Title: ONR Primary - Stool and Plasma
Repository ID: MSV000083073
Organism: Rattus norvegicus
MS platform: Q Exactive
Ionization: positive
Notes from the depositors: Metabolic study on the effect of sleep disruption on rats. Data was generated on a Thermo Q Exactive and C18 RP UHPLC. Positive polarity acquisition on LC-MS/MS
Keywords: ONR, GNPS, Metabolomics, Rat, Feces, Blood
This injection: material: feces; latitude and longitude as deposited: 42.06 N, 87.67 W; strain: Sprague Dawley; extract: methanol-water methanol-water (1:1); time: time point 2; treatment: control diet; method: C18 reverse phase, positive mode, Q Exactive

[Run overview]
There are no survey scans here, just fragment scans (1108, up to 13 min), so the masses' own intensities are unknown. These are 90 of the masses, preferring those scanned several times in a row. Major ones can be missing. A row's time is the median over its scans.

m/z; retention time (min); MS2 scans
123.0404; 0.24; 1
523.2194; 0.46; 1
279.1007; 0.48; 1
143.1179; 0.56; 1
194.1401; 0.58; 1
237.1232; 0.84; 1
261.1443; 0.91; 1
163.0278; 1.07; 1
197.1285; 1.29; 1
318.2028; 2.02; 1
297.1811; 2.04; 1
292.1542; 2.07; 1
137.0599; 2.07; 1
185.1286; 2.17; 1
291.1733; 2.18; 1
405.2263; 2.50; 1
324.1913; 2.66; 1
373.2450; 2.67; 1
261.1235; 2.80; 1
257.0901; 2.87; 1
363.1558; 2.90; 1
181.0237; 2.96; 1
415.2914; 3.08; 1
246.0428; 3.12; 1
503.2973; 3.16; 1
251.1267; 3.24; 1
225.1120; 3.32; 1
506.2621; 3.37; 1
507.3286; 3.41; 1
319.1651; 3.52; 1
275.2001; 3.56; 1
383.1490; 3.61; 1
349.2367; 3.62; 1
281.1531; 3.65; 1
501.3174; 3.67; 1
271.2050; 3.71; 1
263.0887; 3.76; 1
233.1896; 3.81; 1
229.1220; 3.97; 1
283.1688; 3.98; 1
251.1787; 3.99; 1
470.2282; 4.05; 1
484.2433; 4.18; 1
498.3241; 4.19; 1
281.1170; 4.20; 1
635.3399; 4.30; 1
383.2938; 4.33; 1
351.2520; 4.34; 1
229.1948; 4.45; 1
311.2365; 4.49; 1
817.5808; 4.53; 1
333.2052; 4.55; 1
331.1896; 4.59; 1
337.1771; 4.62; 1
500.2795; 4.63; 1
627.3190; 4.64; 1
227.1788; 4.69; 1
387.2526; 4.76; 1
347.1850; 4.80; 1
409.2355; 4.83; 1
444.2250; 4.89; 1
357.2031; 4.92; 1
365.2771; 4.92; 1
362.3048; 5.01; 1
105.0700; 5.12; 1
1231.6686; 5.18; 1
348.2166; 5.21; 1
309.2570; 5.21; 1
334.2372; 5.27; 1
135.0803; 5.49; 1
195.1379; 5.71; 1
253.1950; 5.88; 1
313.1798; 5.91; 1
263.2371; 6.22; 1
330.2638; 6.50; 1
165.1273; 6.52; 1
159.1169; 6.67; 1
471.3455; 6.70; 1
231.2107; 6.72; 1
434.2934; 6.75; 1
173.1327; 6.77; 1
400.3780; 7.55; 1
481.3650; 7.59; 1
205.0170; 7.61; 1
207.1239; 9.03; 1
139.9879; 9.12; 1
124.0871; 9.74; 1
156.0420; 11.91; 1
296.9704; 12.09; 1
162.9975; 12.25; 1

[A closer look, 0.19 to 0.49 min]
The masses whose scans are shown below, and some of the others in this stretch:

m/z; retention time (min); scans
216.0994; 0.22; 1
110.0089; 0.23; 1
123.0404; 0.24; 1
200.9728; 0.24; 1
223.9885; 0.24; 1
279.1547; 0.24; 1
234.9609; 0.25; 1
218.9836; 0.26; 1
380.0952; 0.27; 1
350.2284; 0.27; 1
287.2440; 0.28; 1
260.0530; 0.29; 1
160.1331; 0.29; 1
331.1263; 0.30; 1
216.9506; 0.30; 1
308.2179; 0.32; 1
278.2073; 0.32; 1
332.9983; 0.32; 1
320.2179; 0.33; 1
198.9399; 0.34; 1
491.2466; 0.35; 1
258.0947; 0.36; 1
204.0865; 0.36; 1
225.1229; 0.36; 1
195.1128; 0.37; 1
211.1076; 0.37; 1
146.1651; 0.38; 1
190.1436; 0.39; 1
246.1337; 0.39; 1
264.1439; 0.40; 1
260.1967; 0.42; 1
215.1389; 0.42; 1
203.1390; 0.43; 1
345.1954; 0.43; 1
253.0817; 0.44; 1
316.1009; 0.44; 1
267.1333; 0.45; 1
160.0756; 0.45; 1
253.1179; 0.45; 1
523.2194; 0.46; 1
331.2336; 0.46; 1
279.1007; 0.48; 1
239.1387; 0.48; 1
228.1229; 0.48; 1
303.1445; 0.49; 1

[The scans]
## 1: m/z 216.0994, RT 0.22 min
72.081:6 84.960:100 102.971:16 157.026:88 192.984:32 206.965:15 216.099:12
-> Tentative composition C11H15NNaO2+. Some main peaks are unassigned, so the spectrum may be mixed.

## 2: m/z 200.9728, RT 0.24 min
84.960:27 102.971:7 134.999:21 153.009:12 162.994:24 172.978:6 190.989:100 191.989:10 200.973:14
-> Reads as calcium adduct ion (CaC8H3NO3+).

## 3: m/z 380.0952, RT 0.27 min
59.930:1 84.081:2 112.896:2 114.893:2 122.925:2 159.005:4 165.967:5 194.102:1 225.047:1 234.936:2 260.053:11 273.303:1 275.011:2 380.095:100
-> Small ions: 84.081 C5H10N+. Candidate ion formulas, none certain: C12H23KNO10+, score 0.20.

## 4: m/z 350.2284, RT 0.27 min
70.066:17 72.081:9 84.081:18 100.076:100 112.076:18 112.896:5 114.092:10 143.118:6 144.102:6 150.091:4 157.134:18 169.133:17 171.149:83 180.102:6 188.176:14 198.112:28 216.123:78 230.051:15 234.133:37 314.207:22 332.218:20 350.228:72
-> Likely formula C15H31N3O6 ([M+H]+, ion C15H32N3O6+).
Peaks: m/z 350.228 precursor; m/z 332.218 C15H30N3O5+; m/z 314.207 C15H28N3O4+; m/z 234.133 C10H20NO5+; m/z 216.123 C10H18NO4+; m/z 188.176 C9H22N3O+; m/z 180.102 C10H14NO2+; m/z 171.149 C9H19N2O+; m/z 169.133 C9H17N2O+; m/z 157.134 C8H17N2O+; m/z 150.091 C9H12NO+; m/z 144.102 C7H14NO2+; m/z 143.118 C7H15N2O+; m/z 114.092 C6H12NO+; m/z 112.076 C6H10NO+; m/z 100.076 C5H10NO+; m/z 84.081 C5H10N+; m/z 72.081 C4H10N+; m/z 70.066 C4H8N+

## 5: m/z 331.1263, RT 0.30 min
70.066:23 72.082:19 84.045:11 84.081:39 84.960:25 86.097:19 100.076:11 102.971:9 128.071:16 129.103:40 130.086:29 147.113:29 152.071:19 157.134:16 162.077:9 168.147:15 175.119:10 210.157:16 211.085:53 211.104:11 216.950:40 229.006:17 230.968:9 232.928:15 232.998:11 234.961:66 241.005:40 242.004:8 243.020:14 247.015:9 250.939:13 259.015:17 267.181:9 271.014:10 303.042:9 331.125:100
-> Small ions: 157.134 C8H17N2O+, 152.071 C8H10NO2+, 147.113 C6H15N2O2+, 130.086 C6H12NO2+, 129.103 C6H13N2O+, 128.071 C6H10NO2+, 100.076 C5H10NO+, 86.097 C5H12N+, 84.081 C5H10N+, 84.045 C4H6NO+. Often a marker: 86.097 (leucine or isoleucine immonium), 84.081 (lysine or pipecolate immonium), 84.045 (glutamate or glutamine fragment); isomers are possible.

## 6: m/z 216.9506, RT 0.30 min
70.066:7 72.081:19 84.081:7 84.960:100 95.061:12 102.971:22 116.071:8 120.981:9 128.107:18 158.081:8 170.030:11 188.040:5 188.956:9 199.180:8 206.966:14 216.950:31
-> Reads as inorganic or metal-containing ion. This scan alone may not settle the call.

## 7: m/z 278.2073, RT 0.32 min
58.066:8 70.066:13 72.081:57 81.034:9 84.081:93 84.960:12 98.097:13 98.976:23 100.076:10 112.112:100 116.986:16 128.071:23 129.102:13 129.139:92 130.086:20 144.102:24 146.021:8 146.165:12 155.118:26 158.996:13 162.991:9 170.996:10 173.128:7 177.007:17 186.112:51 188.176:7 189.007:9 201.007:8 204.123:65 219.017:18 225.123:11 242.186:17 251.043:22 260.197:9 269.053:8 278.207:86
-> Tentative composition C12H28N3O4+.
Candidates for C12H27N3O4 [M+H]+, with the chance of each: NCCCNCCCCNCC(=O)C(O)C(O)CO (in silico) 0.07; NCCCNCCCCNC(=O)CC(O)C(O)CO (in silico) 0.04; something else 0.89
Peaks: m/z 278.207 precursor; m/z 260.197 C12H26N3O3+; m/z 242.186 C12H24N3O2+; m/z 204.123 C9H18NO4+; m/z 188.176 C9H22N3O+; m/z 186.112 C9H16NO3+; m/z 173.128 C8H17N2O2+; m/z 146.165 C7H20N3+; m/z 144.102 C7H14NO2+; m/z 130.086 C6H12NO2+; m/z 129.139 C7H17N2+; m/z 129.102 C6H13N2O+; m/z 128.071 C6H10NO2+; m/z 112.112 C7H14N+; m/z 100.076 C5H10NO+; m/z 98.097 C6H12N+; m/z 84.081 C5H10N+; m/z 81.034 C5H5O+; m/z 72.081 C4H10N+; m/z 70.066 C4H8N+; m/z 58.066 C3H8N+

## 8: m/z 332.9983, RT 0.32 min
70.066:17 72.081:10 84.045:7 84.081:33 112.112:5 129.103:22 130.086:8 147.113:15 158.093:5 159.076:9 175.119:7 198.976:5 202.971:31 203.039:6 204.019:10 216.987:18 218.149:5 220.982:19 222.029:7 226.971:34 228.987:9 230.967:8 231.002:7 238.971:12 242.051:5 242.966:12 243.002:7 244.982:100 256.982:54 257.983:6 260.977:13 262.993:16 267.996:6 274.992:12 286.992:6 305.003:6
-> Reads as inorganic or metal-containing ion.

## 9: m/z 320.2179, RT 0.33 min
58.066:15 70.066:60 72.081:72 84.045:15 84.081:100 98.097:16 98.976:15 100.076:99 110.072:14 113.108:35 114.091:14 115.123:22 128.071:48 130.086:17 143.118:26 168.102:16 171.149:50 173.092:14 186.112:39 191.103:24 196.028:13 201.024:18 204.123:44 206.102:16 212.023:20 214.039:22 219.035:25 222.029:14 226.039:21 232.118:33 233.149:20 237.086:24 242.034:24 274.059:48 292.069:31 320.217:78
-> Tentative composition C14H30N3O5+. This scan alone may not settle the call.
Peaks: m/z 320.217 precursor; m/z 233.149 C10H21N2O4+; m/z 232.118 C10H18NO5+; m/z 206.102 C8H16NO5+; m/z 204.123 C9H18NO4+; m/z 191.103 C7H15N2O4+; m/z 186.112 C9H16NO3+; m/z 173.092 C7H13N2O3+; m/z 171.149 C9H19N2O+; m/z 168.102 C9H14NO2+; m/z 143.118 C7H15N2O+; m/z 130.086 C6H12NO2+; m/z 128.071 C6H10NO2+; m/z 115.123 C6H15N2+; m/z 114.091 C6H12NO+; m/z 113.108 C6H13N2+; m/z 110.072 C5H8N3+; m/z 100.076 C5H10NO+; m/z 98.097 C6H12N+; m/z 84.081 C5H10N+; m/z 84.045 C4H6NO+; m/z 72.081 C4H10N+; m/z 70.066 C4H8N+; m/z 58.066 C3H8N+

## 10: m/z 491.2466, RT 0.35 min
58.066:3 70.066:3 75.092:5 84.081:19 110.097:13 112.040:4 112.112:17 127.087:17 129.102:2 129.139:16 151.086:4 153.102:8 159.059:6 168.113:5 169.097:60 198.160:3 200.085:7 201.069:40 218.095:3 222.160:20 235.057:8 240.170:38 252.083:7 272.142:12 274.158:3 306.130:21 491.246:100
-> Small ions: 169.097 C8H13N2O2+, 168.113 C8H14N3O+, 129.139 C7H17N2+, 127.087 C6H11N2O+, 112.112 C7H14N+, 112.040 C5H6NO2+, 110.097 C7H12N+, 84.081 C5H10N+, 75.092 C3H11N2+, 70.066 C4H8N+. Often a marker: 84.081 (lysine or pipecolate immonium); isomers are possible.

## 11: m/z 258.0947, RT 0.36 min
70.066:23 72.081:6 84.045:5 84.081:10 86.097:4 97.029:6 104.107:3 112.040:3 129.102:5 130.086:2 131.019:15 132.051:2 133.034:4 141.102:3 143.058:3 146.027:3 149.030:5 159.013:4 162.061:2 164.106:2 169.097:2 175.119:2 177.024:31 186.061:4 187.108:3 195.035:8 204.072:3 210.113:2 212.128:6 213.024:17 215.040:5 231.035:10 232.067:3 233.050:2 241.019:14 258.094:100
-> [M+Na]+ of C9H17NO6; a weak lead is Methyl 2-acetamido-2-deoxy-glucopyranoside, COC1OC(CO)C(O)C(O)C1NC(C)=O or something close to it. Class: Organooxygen compounds. This ion alone may not settle the call.
Peaks: m/z 258.094 precursor; m/z 130.086 C6H12NO2+; m/z 112.040 C5H6NO2+; m/z 104.107 C5H14NO+; m/z 97.029 C5H5O2+; m/z 86.097 C5H12N+; m/z 84.081 C5H10N+; m/z 84.045 C4H6NO+; m/z 72.081 C4H10N+; m/z 70.066 C4H8N+

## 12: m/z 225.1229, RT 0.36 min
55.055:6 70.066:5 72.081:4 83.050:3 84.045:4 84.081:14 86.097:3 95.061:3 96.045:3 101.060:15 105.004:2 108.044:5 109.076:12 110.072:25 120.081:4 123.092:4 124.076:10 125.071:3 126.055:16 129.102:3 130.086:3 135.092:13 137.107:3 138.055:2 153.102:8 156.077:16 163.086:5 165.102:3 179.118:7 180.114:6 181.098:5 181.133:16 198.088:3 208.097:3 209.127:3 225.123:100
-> Tentative composition C11H17N2O3+.
Peaks: m/z 225.123 precursor; m/z 208.097 C11H14NO3+; m/z 181.133 C10H17N2O+; m/z 181.098 C9H13N2O2+; m/z 179.118 C10H15N2O+; m/z 165.102 C9H13N2O+; m/z 163.086 C9H11N2O+; m/z 153.102 C8H13N2O+; m/z 138.055 C7H8NO2+; m/z 137.107 C8H13N2+; m/z 135.092 C8H11N2+; m/z 130.086 C6H12NO2+; m/z 129.102 C6H13N2O+; m/z 126.055 C6H8NO2+; m/z 125.071 C6H9N2O+; m/z 124.076 C7H10NO+; m/z 123.092 C7H11N2+; m/z 120.081 C8H10N+; m/z 109.076 C6H9N2+; m/z 108.044 C6H6NO+; m/z 101.060 C5H9O2+; m/z 96.045 C5H6NO+; m/z 95.061 C5H7N2+; m/z 86.097 C5H12N+; m/z 84.081 C5H10N+; m/z 84.045 C4H6NO+; m/z 83.050 C5H7O+; m/z 72.081 C4H10N+; m/z 70.066 C4H8N+; m/z 55.055 C4H7+

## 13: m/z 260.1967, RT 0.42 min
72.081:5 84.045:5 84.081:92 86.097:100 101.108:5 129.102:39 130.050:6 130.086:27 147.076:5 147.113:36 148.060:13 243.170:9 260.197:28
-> Likely formula C12H25N3O3 ([M+H]+, ion C12H26N3O3+). Class: Carboxylic acids and derivatives.
Candidates for C12H25N3O3 [M+H]+, with the chance of each: isoleucyl-lysine, CCC(C)C(N)C(=O)NC(CCCCN)C(=O)O 0.20; leucyllysine, CC(C)CC(N)C(=O)NC(CCCCN)C(=O)O 0.12; something else 0.68
Peaks: m/z 260.197 precursor; m/z 243.170 C12H23N2O3+; m/z 147.113 C6H15N2O2+; m/z 147.076 C5H11N2O3+; m/z 130.086 C6H12NO2+; m/z 130.050 C5H8NO3+; m/z 129.102 C6H13N2O+; m/z 101.108 C5H13N2+; m/z 86.097 C5H12N+; m/z 84.081 C5H10N+; m/z 84.045 C4H6NO+; m/z 72.081 C4H10N+

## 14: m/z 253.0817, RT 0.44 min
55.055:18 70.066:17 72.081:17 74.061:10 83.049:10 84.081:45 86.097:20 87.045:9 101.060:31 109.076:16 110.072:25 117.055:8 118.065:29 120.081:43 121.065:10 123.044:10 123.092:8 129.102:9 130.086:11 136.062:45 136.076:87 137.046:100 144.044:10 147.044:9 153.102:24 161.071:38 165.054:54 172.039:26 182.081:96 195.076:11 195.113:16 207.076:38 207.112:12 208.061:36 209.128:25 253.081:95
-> Tentative composition C11H13N2O5+.
Candidates for C11H12N2O5 [M+H]+, with the chance of each: NC(=O)C(=O)NC(Cc1ccc(O)cc1)C(=O)O (in silico) 0.12; something else 0.88
Peaks: m/z 253.081 precursor; m/z 208.061 C10H10NO4+; m/z 207.076 C10H11N2O3+; m/z 195.076 C9H11N2O3+; m/z 182.081 C9H12NO3+; m/z 172.039 C10H6NO2+; m/z 165.054 C9H9O3+; m/z 161.071 C9H9N2O+; m/z 153.102 C8H13N2O+; m/z 147.044 C9H7O2+; m/z 144.044 C9H6NO+; m/z 136.076 C8H10NO+; m/z 123.092 C7H11N2+; m/z 123.044 C7H7O2+; m/z 121.065 C8H9O+; m/z 120.081 C8H10N+; m/z 118.065 C8H8N+; m/z 117.055 C5H9O3+; m/z 109.076 C6H9N2+; m/z 101.060 C5H9O2+; m/z 87.045 C4H7O2+; m/z 84.081 C5H10N+; m/z 83.049 C5H7O+; m/z 74.061 C3H8NO+; m/z 70.066 C4H8N+; m/z 55.055 C4H7+

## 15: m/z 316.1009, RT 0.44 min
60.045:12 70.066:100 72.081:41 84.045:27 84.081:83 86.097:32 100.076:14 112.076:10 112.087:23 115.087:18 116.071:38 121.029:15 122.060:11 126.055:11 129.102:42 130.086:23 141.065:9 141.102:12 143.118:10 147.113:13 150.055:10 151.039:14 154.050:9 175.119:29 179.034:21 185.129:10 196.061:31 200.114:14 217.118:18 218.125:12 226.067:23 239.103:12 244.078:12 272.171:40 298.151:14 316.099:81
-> Neutral losses: H3PO4 to 218.125. Small ions: 141.102 C7H13N2O+, 141.065 C6H9N2O2+, 130.086 C6H12NO2+, 129.102 C6H13N2O+, 126.055 C6H8NO2+, 122.060 C7H8NO+, 116.071 C5H10NO2+, 115.087 C5H11N2O+, 112.087 C5H10N3+, 112.076 C6H10NO+, 100.076 C5H10NO+, 86.097 C5H12N+, 84.081 C5H10N+, 84.045 C4H6NO+, 72.081 C4H10N+, 70.066 C4H8N+. Often a marker: 86.097 (leucine or isoleucine immonium), 84.081 (lysine or pipecolate immonium), 84.045 (glutamate or glutamine fragment); isomers are possible.

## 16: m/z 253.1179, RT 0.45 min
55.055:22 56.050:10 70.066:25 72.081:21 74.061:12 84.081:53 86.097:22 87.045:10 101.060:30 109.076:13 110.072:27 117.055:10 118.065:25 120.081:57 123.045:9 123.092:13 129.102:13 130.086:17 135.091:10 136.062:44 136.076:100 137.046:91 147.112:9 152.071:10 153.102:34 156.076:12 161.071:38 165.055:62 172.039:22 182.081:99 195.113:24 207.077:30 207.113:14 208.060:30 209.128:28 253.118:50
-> Likely formula C12H16N2O4 ([M+H]+, ion C12H17N2O4+).
Peaks: m/z 253.118 precursor; m/z 209.128 C11H17N2O2+; m/z 208.060 C10H10NO4+; m/z 207.113 C11H15N2O2+; m/z 207.077 C10H11N2O3+; m/z 195.113 C10H15N2O2+; m/z 182.081 C9H12NO3+; m/z 172.039 C10H6NO2+; m/z 165.055 C9H9O3+; m/z 161.071 C9H9N2O+; m/z 153.102 C8H13N2O+; m/z 152.071 C8H10NO2+; m/z 136.076 C8H10NO+; m/z 135.091 C8H11N2+; m/z 130.086 C6H12NO2+; m/z 129.102 C6H13N2O+; m/z 123.092 C7H11N2+; m/z 123.045 C7H7O2+; m/z 120.081 C8H10N+; m/z 118.065 C8H8N+; m/z 117.055 C5H9O3+; m/z 109.076 C6H9N2+; m/z 101.060 C5H9O2+; m/z 87.045 C4H7O2+; m/z 86.097 C5H12N+; m/z 84.081 C5H10N+; m/z 74.061 C3H8NO+; m/z 72.081 C4H10N+; m/z 70.066 C4H8N+; m/z 56.050 C3H6N+; m/z 55.055 C4H7+

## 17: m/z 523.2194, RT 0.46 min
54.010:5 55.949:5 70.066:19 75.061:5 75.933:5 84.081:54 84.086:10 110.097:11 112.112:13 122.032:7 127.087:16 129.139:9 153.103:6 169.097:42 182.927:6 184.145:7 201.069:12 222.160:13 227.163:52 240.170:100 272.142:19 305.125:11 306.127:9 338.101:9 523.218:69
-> Small ions: 153.103 C8H13N2O+, 129.139 C7H17N2+, 127.087 C6H11N2O+, 112.112 C7H14N+, 110.097 C7H12N+, 84.081 C5H10N+, 70.066 C4H8N+. Often a marker: 84.081 (lysine or pipecolate immonium), 70.066 (proline immonium); isomers are possible.

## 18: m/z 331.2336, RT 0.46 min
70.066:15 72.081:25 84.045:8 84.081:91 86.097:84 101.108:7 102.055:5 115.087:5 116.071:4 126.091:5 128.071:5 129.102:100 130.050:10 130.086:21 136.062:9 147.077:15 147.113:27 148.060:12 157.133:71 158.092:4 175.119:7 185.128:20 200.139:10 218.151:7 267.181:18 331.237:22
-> [M+H]+ of C15H30N4O4; a weak lead is alanylisoleucyllysine, CCC(C)C(NC(=O)C(C)N)C(=O)NC(CCCCN)C(=O)O or something close to it. Class: Polypeptides.
Candidates for C15H30N4O4 [M+H]+, with the chance of each: alanylisoleucyllysine, CCC(C)C(NC(=O)C(C)N)C(=O)NC(CCCCN)C(=O)O 0.08; alanylleucyllysine, CC(C)CC(NC(=O)C(C)N)C(=O)NC(CCCCN)C(=O)O 0.06; something else 0.86
Peaks: m/z 331.237 precursor; m/z 267.181 C13H23N4O2+; m/z 218.151 C9H20N3O3+; m/z 200.139 C9H18N3O2+; m/z 185.128 C9H17N2O2+; m/z 175.119 C6H15N4O2+; m/z 158.092 C6H12N3O2+; m/z 157.133 C8H17N2O+; m/z 148.060 C5H10NO4+; m/z 147.113 C6H15N2O2+; m/z 147.077 C5H11N2O3+; m/z 130.086 C6H12NO2+; m/z 130.050 C5H8NO3+; m/z 129.102 C6H13N2O+; m/z 128.071 C6H10NO2+; m/z 126.091 C7H12NO+; m/z 116.071 C5H10NO2+; m/z 115.087 C5H11N2O+; m/z 102.055 C4H8NO2+; m/z 101.108 C5H13N2+; m/z 86.097 C5H12N+; m/z 84.081 C5H10N+; m/z 84.045 C4H6NO+; m/z 72.081 C4H10N+; m/z 70.066 C4H8N+

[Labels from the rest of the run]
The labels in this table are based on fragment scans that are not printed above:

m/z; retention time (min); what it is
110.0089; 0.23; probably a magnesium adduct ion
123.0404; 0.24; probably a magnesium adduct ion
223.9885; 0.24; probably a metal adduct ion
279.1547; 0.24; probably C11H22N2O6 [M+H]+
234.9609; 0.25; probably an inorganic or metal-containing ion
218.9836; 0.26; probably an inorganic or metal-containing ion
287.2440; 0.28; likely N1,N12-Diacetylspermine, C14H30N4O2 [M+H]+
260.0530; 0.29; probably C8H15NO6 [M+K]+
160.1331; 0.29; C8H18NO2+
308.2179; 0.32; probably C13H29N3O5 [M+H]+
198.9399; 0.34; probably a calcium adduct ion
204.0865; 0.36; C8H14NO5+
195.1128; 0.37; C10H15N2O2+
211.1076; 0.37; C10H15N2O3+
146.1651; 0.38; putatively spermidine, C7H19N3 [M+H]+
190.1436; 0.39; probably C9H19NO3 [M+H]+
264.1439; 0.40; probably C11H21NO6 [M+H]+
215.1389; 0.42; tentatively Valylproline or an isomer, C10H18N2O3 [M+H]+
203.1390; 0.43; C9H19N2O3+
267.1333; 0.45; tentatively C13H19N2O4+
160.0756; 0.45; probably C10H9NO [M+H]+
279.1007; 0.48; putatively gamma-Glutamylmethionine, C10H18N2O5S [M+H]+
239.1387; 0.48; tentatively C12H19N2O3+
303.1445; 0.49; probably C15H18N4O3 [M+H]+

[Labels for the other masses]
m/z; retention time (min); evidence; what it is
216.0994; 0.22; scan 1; tentatively C11H15NNaO2+ (the spectrum may be mixed)
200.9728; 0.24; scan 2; probably a calcium adduct ion
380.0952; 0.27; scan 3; unknown
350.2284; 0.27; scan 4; probably C15H31N3O6 [M+H]+
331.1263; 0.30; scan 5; unknown
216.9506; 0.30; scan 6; probably an inorganic or metal-containing ion
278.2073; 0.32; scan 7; tentatively C12H28N3O4+
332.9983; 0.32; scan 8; probably an inorganic or metal-containing ion
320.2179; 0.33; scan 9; tentatively C14H30N3O5+
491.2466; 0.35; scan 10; unknown
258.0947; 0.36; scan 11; tentatively Methyl 2-acetamido-2-deoxy-glucopyranoside or an isomer, C9H17NO6 [M+Na]+
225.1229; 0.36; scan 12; tentatively C11H17N2O3+
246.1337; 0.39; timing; probably [M+H-H2O]+ of the molecule that gives 264.1439 (C11H21NO6)
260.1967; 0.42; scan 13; probably C12H25N3O3 [M+H]+
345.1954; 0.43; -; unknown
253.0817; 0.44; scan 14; tentatively C11H13N2O5+
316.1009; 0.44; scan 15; unknown
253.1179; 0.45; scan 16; probably C12H16N2O4 [M+H]+
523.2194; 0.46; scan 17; unknown
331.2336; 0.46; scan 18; tentatively alanylisoleucyllysine or an isomer, C15H30N4O4 [M+H]+
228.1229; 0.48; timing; probably [M+H-2H2O]+ of the molecule that gives 264.1439 (C11H21NO6)

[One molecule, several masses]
- At 0.40 min, 3 masses probably come from one molecule, C11H21NO6: 264.1439 [M+H]+, 246.1337 [M+H-H2O]+ and 228.1229 [M+H-2H2O]+.